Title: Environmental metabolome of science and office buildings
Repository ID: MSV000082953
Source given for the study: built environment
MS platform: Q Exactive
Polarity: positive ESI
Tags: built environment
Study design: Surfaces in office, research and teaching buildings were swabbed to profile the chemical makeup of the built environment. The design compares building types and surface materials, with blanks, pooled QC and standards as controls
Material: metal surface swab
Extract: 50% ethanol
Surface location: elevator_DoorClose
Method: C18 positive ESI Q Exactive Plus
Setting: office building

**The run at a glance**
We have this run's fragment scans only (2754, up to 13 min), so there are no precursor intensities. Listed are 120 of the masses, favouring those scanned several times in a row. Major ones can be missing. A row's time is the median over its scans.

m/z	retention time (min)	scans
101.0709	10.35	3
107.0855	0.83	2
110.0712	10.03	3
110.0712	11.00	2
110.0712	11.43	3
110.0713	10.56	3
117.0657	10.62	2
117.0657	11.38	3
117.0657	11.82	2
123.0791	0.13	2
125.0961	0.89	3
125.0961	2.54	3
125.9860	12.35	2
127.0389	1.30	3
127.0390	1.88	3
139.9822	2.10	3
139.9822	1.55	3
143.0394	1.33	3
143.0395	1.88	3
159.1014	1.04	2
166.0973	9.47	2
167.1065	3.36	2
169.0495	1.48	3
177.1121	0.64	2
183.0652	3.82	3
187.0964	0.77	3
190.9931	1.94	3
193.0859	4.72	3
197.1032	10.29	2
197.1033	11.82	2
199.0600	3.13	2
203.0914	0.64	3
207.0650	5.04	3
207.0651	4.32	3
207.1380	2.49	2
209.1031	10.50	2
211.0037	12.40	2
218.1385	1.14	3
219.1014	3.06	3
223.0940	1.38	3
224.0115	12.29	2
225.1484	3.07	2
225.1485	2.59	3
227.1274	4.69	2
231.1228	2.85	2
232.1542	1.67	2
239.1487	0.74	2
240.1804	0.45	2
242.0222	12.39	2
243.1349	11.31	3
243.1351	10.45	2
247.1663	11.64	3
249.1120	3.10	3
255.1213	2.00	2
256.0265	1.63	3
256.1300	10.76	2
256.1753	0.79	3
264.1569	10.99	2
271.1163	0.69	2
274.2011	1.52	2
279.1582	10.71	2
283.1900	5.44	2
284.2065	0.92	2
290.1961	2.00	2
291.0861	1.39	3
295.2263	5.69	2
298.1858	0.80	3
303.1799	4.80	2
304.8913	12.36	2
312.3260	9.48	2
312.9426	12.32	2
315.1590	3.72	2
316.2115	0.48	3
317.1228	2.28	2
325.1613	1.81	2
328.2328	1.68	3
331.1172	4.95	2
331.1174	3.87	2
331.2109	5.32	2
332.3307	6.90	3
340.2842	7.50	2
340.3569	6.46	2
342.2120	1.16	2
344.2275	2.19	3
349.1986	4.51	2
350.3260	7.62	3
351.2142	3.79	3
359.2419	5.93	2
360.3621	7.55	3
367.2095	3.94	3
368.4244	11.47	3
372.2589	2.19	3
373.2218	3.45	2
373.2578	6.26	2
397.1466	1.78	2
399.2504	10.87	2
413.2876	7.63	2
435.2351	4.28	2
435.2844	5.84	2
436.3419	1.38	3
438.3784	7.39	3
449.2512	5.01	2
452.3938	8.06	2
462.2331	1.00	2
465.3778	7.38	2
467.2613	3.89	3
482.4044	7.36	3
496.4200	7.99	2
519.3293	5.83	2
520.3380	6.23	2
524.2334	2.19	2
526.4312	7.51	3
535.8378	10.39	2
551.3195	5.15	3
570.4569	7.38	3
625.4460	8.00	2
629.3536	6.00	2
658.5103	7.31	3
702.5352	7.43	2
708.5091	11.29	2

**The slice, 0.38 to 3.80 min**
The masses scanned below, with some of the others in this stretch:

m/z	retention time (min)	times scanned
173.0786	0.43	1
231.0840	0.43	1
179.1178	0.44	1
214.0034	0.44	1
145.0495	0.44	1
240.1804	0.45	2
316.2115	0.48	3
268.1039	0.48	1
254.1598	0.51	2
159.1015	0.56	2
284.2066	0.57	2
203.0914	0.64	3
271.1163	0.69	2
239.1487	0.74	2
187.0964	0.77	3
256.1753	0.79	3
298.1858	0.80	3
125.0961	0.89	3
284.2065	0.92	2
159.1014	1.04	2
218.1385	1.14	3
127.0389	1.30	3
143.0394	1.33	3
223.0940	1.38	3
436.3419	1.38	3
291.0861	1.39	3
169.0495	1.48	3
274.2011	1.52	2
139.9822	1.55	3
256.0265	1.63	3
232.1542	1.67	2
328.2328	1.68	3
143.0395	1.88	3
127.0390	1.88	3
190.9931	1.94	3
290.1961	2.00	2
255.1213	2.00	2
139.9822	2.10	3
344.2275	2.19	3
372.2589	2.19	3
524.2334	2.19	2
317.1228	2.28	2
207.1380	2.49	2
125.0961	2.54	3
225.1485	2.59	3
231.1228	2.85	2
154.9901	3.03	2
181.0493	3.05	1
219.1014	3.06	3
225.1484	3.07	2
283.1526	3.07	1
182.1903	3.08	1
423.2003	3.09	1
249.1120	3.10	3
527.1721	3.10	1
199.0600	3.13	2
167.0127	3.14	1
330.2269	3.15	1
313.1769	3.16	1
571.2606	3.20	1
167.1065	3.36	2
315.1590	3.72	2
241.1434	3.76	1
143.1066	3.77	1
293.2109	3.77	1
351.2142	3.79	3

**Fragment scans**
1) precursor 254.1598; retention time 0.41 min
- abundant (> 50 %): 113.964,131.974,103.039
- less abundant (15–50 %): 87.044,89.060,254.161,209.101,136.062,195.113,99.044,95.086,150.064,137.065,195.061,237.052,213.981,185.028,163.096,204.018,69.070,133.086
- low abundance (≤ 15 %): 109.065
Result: Tentative composition C10H24NO6+. This scan alone may not settle the call.

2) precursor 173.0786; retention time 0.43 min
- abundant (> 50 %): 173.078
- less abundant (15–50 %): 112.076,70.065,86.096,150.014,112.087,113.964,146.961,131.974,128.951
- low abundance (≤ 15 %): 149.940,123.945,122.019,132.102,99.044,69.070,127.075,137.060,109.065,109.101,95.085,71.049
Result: Low-mass fragments fit 112.087 C5H10N3+, 99.044 C5H7O2+, 70.065 C4H8N+. Commonly read as 70.065 (proline immonium), though other structures fit. Formula: undetermined. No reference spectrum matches.

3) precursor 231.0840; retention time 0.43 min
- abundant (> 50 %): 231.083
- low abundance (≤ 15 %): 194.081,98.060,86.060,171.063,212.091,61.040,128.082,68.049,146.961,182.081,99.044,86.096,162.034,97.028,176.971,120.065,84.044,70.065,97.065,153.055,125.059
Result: Mass differences fit C2H4O2 to 171.063. Low-mass fragments fit 128.082 C5H10N3O+, 125.059 C7H9O2+, 120.065 C4H10NO3+, 98.060 C5H8NO+, 86.060 C4H8NO+, 84.044 C4H6NO+, 70.065 C4H8N+, 68.049 C4H6N+. Commonly read as 84.044 (glutamate or glutamine fragment), 70.065 (proline immonium), though other structures fit. Formula: undetermined. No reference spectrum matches.

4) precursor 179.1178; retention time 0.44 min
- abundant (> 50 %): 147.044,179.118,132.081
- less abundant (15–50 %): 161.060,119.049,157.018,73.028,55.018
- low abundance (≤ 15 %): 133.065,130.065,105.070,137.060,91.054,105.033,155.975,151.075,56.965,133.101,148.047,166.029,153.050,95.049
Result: Ion formula C10H15N2O+; adduct and structure open.

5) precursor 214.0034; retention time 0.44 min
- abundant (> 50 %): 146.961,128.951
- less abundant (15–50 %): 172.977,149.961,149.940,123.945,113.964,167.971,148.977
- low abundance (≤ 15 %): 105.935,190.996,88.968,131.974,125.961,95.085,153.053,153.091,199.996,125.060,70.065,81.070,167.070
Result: Likely inorganic or metal-containing ion. Estimated probability 0.80.

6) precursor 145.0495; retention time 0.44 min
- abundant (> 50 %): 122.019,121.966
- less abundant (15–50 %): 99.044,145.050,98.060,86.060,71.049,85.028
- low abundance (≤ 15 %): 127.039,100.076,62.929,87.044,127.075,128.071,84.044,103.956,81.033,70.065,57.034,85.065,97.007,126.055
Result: Ion formula C6H9O4+; adduct and structure open. Much of the strong signal is not assigned to this ion.

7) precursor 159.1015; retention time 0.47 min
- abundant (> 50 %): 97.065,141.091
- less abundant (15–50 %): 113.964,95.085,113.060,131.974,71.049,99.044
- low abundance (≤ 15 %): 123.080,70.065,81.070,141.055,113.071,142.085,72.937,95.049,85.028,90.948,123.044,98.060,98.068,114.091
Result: Mass differences fit H2O to 141.091, 2 H2O to 123.080, C2H6O to 113.060, CH2O2 + H2O to 95.085. Low-mass fragments fit 141.091 C8H13O2+, 114.091 C6H12NO+, 113.071 C5H9N2O+, 113.060 C6H9O2+, 99.044 C5H7O2+, 98.060 C5H8NO+, 97.065 C6H9O+, 95.085 C7H11+, 85.028 C4H5O2+, 81.070 C6H9+, 71.049 C4H7O+. Formula: undetermined. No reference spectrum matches.

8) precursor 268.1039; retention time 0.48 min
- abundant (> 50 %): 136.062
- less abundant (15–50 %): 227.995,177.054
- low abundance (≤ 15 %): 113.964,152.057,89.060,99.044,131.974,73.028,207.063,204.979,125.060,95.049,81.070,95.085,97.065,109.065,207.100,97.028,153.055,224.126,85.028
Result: Tentative composition C10H14N5O4+. Estimated probability 0.59.
Peaks:
73.028 C3H5O2+
81.070 C6H9+
85.028 C4H5O2+
89.060 C4H9O2+
95.049 C6H7O+
95.085 C7H11+
97.028 C5H5O2+
97.065 C6H9O+
99.044 C5H7O2+
109.065 C7H9O+
125.060 C7H9O2+
136.062 C5H6N5+
152.057 C5H6N5O+

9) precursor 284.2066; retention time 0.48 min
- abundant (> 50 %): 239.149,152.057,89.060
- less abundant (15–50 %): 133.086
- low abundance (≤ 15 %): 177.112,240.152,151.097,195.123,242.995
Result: Tentative composition C12H30NO6+. Estimated probability 0.58.
Peaks:
89.060 C4H9O2+
133.086 C6H13O3+
151.097 C6H15O4+
239.149 C10H23O6+ loss of C2H7N
Possible structures for C12H26O6 [M+NH4]+ (probability):
3,6,9,12,15-Pentaoxaheptadecan-1-ol, CCOCCOCCOCCOCCOCCO, p=0.26
not listed, p=0.74

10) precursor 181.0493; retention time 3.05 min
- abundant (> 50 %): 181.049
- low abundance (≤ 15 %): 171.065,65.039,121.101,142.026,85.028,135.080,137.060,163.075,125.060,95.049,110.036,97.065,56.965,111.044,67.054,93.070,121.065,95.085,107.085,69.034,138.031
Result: Tentatively Syringic acid, COc1cc(C(=O)O)cc(OC)c1O (C9H10O5, [M+H-H2O]+). Estimated probability 0.55.
Peaks:
65.039 C5H5+
67.054 C5H7+
69.034 C4H5O+
85.028 C4H5O2+ loss of C5H4O2
93.070 C7H9+ loss of C2O4
95.049 C6H7O+ loss of C3H2O3
97.065 C6H9O+ loss of C3O3
110.036 C6H6O2+•
111.044 C6H7O2+ loss of C3H2O2
125.060 C7H9O2+ loss of C2O2
137.060 C8H9O2+ loss of CO2
138.031 C7H6O3+•
142.026 C6H6O4+•
181.049 C9H9O4+ precursor
Possible structures for C9H10O5 [M+H-H2O]+ (probability):
Syringic acid, COc1cc(C(=O)O)cc(OC)c1O, p=0.55
3-Hydroxy-4,5-dimethoxybenzoic acid, COc1cc(C(=O)O)cc(O)c1OC, p=0.05
not listed, p=0.40

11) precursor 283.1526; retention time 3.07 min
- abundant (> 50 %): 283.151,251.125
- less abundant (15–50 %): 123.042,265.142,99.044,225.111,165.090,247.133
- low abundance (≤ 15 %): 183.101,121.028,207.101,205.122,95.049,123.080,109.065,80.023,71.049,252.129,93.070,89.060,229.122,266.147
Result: Mass differences fit H2O to 265.142, 2 H2O to 247.133. Low-mass fragments fit 123.080 C8H11O+, 109.065 C7H9O+, 99.044 C5H7O2+, 95.049 C6H7O+, 93.070 C7H9+, 89.060 C4H9O2+, 71.049 C4H7O+. Formula: undetermined. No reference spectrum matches.

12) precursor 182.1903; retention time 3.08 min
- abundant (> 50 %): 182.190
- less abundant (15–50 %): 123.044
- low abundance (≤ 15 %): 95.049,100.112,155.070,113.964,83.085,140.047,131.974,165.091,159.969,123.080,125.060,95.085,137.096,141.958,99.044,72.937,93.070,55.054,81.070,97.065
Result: Tentative composition C12H24N+.

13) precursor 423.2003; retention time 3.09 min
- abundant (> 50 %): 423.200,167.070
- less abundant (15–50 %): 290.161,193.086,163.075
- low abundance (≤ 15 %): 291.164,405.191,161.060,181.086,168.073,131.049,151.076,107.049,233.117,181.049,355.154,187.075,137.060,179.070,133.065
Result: Ion C22H31O8+, likely [M+H]+ of C22H30O8; structure open. This scan alone may not settle the call. Estimated probability 0.81.
Peaks:
107.049 C7H7O+
131.049 C9H7O+
151.076 C9H11O2+
161.060 C10H9O2+
163.075 C10H11O2+
167.070 C9H11O3+
181.049 C9H9O4+
181.086 C10H13O3+
193.086 C11H13O3+
233.117 C14H17O3+
405.191 C22H29O7+ loss of H2O
423.200 C22H31O8+ precursor
Possible structures for C22H30O8 [M+H]+ (probability):
5,5'-Dimethoxysecoisolariciresinol, COc1cc(CC(CO)C(CO)Cc2cc(OC)c(O)c(OC)c2)cc(OC)c1O, p=0.40
COc1cc(CC(O)C(O)CC(O)CCc2cc(OC)c(O)c(OC)c2)ccc1O, p=0.03
not listed, p=0.57

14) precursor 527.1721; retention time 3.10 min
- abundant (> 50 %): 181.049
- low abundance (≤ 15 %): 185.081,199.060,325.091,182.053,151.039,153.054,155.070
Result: Tentative formulas, best first: C19H31N2O15+, score 0.48. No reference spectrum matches.

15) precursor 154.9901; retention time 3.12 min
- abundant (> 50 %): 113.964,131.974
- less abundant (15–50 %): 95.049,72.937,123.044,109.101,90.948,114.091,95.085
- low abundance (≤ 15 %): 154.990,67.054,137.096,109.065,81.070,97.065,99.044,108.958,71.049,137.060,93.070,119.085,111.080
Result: Likely iron adduct ion: FeC4H7N2O+. Estimated probability 0.89.

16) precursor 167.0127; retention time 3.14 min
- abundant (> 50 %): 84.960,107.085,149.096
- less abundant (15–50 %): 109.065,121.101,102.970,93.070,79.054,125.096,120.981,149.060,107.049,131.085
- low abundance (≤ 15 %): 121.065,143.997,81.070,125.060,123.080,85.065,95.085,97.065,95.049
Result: Likely calcium adduct ion: CaC5H7N2O2+. Estimated probability 0.54.

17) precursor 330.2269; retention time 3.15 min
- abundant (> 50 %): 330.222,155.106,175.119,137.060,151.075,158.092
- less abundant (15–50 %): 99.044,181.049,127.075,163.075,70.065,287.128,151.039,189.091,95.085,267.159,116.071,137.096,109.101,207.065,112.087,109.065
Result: Tentative composition C17H32NO5+. This scan alone may not settle the call. Estimated probability 0.77.
Peaks:
95.085 C7H11+
99.044 C5H7O2+
109.065 C7H9O+
109.101 C8H13+
127.075 C7H11O2+
137.060 C8H9O2+
137.096 C9H13O+
151.039 C8H7O3+
151.075 C9H11O2+
155.106 C9H15O2+
163.075 C10H11O2+
181.049 C9H9O4+
267.159 C15H23O4+

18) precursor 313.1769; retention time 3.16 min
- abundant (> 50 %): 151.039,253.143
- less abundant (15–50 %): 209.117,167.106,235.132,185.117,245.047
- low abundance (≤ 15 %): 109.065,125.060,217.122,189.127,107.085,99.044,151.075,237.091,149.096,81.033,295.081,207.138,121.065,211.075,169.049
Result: Low-mass fragments fit 169.049 C8H9O4+, 149.096 C10H13O+, 125.060 C7H9O2+, 121.065 C8H9O+, 109.065 C7H9O+, 107.085 C8H11+, 99.044 C5H7O2+, 81.033 C5H5O+. Formula: undetermined. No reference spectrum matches.

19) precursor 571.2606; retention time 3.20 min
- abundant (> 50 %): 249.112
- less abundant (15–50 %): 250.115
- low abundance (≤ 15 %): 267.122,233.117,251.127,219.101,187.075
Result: Tentative formulas, best first: C25H39N4O11+, score 0.35. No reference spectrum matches.

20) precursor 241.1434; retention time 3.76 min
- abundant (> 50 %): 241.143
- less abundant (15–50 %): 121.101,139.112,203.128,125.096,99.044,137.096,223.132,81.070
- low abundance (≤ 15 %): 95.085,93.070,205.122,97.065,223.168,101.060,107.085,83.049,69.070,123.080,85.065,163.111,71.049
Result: Ion formula C13H21O4+; adduct and structure open. Estimated probability 0.93.
Peaks:
69.070 C5H9+
71.049 C4H7O+
81.070 C6H9+
83.049 C5H7O+
85.065 C5H9O+
93.070 C7H9+
95.085 C7H11+
97.065 C6H9O+
99.044 C5H7O2+
101.060 C5H9O2+
107.085 C8H11+
121.101 C9H13+
123.080 C8H11O+
125.096 C8H13O+
137.096 C9H13O+
139.112 C9H15O+
163.111 C11H15O+ loss of C2H6O3
203.128 C10H19O4+ loss of C3H2
205.122 C13H17O2+ loss of 2 H2O
223.132 C13H19O3+ loss of H2O
241.143 C13H21O4+ precursor

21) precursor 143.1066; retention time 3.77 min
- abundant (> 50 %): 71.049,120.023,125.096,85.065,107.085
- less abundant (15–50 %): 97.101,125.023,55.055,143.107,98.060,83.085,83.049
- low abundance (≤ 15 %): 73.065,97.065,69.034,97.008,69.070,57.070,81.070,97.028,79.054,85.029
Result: Ion formula C8H15O2+; adduct and structure open. Estimated probability 1.00.
Peaks:
55.055 C4H7+ loss of C4H8O2
57.070 C4H9+ loss of C4H6O2
69.034 C4H5O+ loss of C4H10O
69.070 C5H9+ loss of C3H6O2
71.049 C4H7O+ loss of C4H8O
73.065 C4H9O+ loss of C4H6O
79.054 C6H7+
81.070 C6H9+ loss of C2H6O2
83.049 C5H7O+ loss of C3H8O
83.085 C6H11+ loss of C2H4O2
85.029 C4H5O2+ loss of C4H10
85.065 C5H9O+ loss of C3H6O
97.065 C6H9O+ loss of C2H6O
97.101 C7H13+ loss of CH2O2
107.085 C8H11+ loss of 2 H2O
125.096 C8H13O+ loss of H2O
143.107 C8H15O2+ precursor

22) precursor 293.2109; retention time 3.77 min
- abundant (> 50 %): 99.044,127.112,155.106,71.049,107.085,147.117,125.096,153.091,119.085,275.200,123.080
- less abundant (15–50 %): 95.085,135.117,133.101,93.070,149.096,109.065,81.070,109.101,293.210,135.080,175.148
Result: Ion formula C18H29O3+; adduct and structure open. Estimated probability 1.00.
Peaks:
71.049 C4H7O+
81.070 C6H9+
93.070 C7H9+
95.085 C7H11+
99.044 C5H7O2+
107.085 C8H11+
109.065 C7H9O+
109.101 C8H13+
119.085 C9H11+
123.080 C8H11O+
125.096 C8H13O+
127.112 C8H15O+
133.101 C10H13+
135.080 C9H11O+
135.117 C10H15+
147.117 C11H15+
149.096 C10H13O+
153.091 C9H13O2+
155.106 C9H15O2+
175.148 C13H19+
275.200 C18H27O2+ loss of H2O
293.210 C18H29O3+ precursor

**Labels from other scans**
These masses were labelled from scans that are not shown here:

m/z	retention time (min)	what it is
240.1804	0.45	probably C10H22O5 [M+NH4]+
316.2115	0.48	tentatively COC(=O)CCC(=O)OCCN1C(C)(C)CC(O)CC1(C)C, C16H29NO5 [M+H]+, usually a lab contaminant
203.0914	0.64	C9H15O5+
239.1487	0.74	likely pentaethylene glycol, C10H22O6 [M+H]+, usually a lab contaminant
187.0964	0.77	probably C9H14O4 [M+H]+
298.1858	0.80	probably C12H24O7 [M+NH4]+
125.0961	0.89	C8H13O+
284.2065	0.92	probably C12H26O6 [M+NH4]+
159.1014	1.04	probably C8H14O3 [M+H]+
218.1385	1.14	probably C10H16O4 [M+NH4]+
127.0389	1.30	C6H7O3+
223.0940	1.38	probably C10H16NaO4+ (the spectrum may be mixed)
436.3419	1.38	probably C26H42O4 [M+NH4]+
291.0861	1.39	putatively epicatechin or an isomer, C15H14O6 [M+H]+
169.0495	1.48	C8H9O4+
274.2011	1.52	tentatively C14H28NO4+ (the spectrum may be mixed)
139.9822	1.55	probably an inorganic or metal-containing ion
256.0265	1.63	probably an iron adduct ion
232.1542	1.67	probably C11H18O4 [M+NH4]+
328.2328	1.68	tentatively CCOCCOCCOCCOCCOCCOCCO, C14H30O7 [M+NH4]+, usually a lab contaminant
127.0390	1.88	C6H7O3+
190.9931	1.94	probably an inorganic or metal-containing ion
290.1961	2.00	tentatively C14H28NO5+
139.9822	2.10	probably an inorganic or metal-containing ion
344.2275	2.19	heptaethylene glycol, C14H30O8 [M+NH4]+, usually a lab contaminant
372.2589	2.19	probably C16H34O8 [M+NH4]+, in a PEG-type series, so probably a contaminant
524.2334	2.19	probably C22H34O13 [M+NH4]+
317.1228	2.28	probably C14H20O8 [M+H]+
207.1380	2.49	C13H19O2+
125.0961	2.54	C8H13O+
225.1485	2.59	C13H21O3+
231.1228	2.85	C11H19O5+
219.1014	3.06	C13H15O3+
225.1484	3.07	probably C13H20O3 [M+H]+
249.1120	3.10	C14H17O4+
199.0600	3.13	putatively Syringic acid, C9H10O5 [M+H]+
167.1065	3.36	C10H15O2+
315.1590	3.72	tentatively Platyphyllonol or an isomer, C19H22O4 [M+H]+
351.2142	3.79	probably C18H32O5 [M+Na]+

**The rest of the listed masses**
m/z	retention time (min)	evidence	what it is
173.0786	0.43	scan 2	unknown
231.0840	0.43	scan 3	unknown
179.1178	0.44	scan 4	probably C10H15N2O+
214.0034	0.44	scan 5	probably an inorganic or metal-containing ion
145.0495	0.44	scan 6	probably C6H9O4+ (the spectrum may be mixed)
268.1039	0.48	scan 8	tentatively C10H14N5O4+
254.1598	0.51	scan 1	tentatively C10H24NO6+
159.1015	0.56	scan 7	unknown
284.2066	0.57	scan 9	tentatively C12H30NO6+
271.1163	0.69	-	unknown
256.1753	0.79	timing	probably [M+NH4]+ of the molecule that gives 239.1487 (likely pentaethylene glycol), usually a lab contaminant
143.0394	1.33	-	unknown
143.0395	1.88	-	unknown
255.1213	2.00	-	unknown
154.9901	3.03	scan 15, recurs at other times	probably an iron adduct ion (perhaps background, or a peak's tail)
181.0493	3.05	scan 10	tentatively Syringic acid, C9H10O5 [M+H-H2O]+
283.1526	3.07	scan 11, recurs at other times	unknown (perhaps background, or a peak's tail)
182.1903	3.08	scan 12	tentatively C12H24N+
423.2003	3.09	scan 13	probably C22H30O8 [M+H]+
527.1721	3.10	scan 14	unknown
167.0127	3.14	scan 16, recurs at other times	probably a calcium adduct ion (perhaps background, or a peak's tail)
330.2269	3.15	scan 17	tentatively C17H32NO5+
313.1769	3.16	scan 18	unknown
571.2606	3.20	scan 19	unknown
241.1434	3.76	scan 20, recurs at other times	C13H21O4+ (perhaps background, or a peak's tail)
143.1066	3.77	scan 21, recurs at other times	C8H15O2+ (perhaps background, or a peak's tail)
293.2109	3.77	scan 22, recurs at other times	C18H29O3+ (perhaps background, or a peak's tail)

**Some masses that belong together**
- At 0.74 min, 2 masses probably come from one molecule, likely pentaethylene glycol (C10H22O6), usually a lab contaminant: 239.1487 [M+H]+ and 256.1753 [M+NH4]+.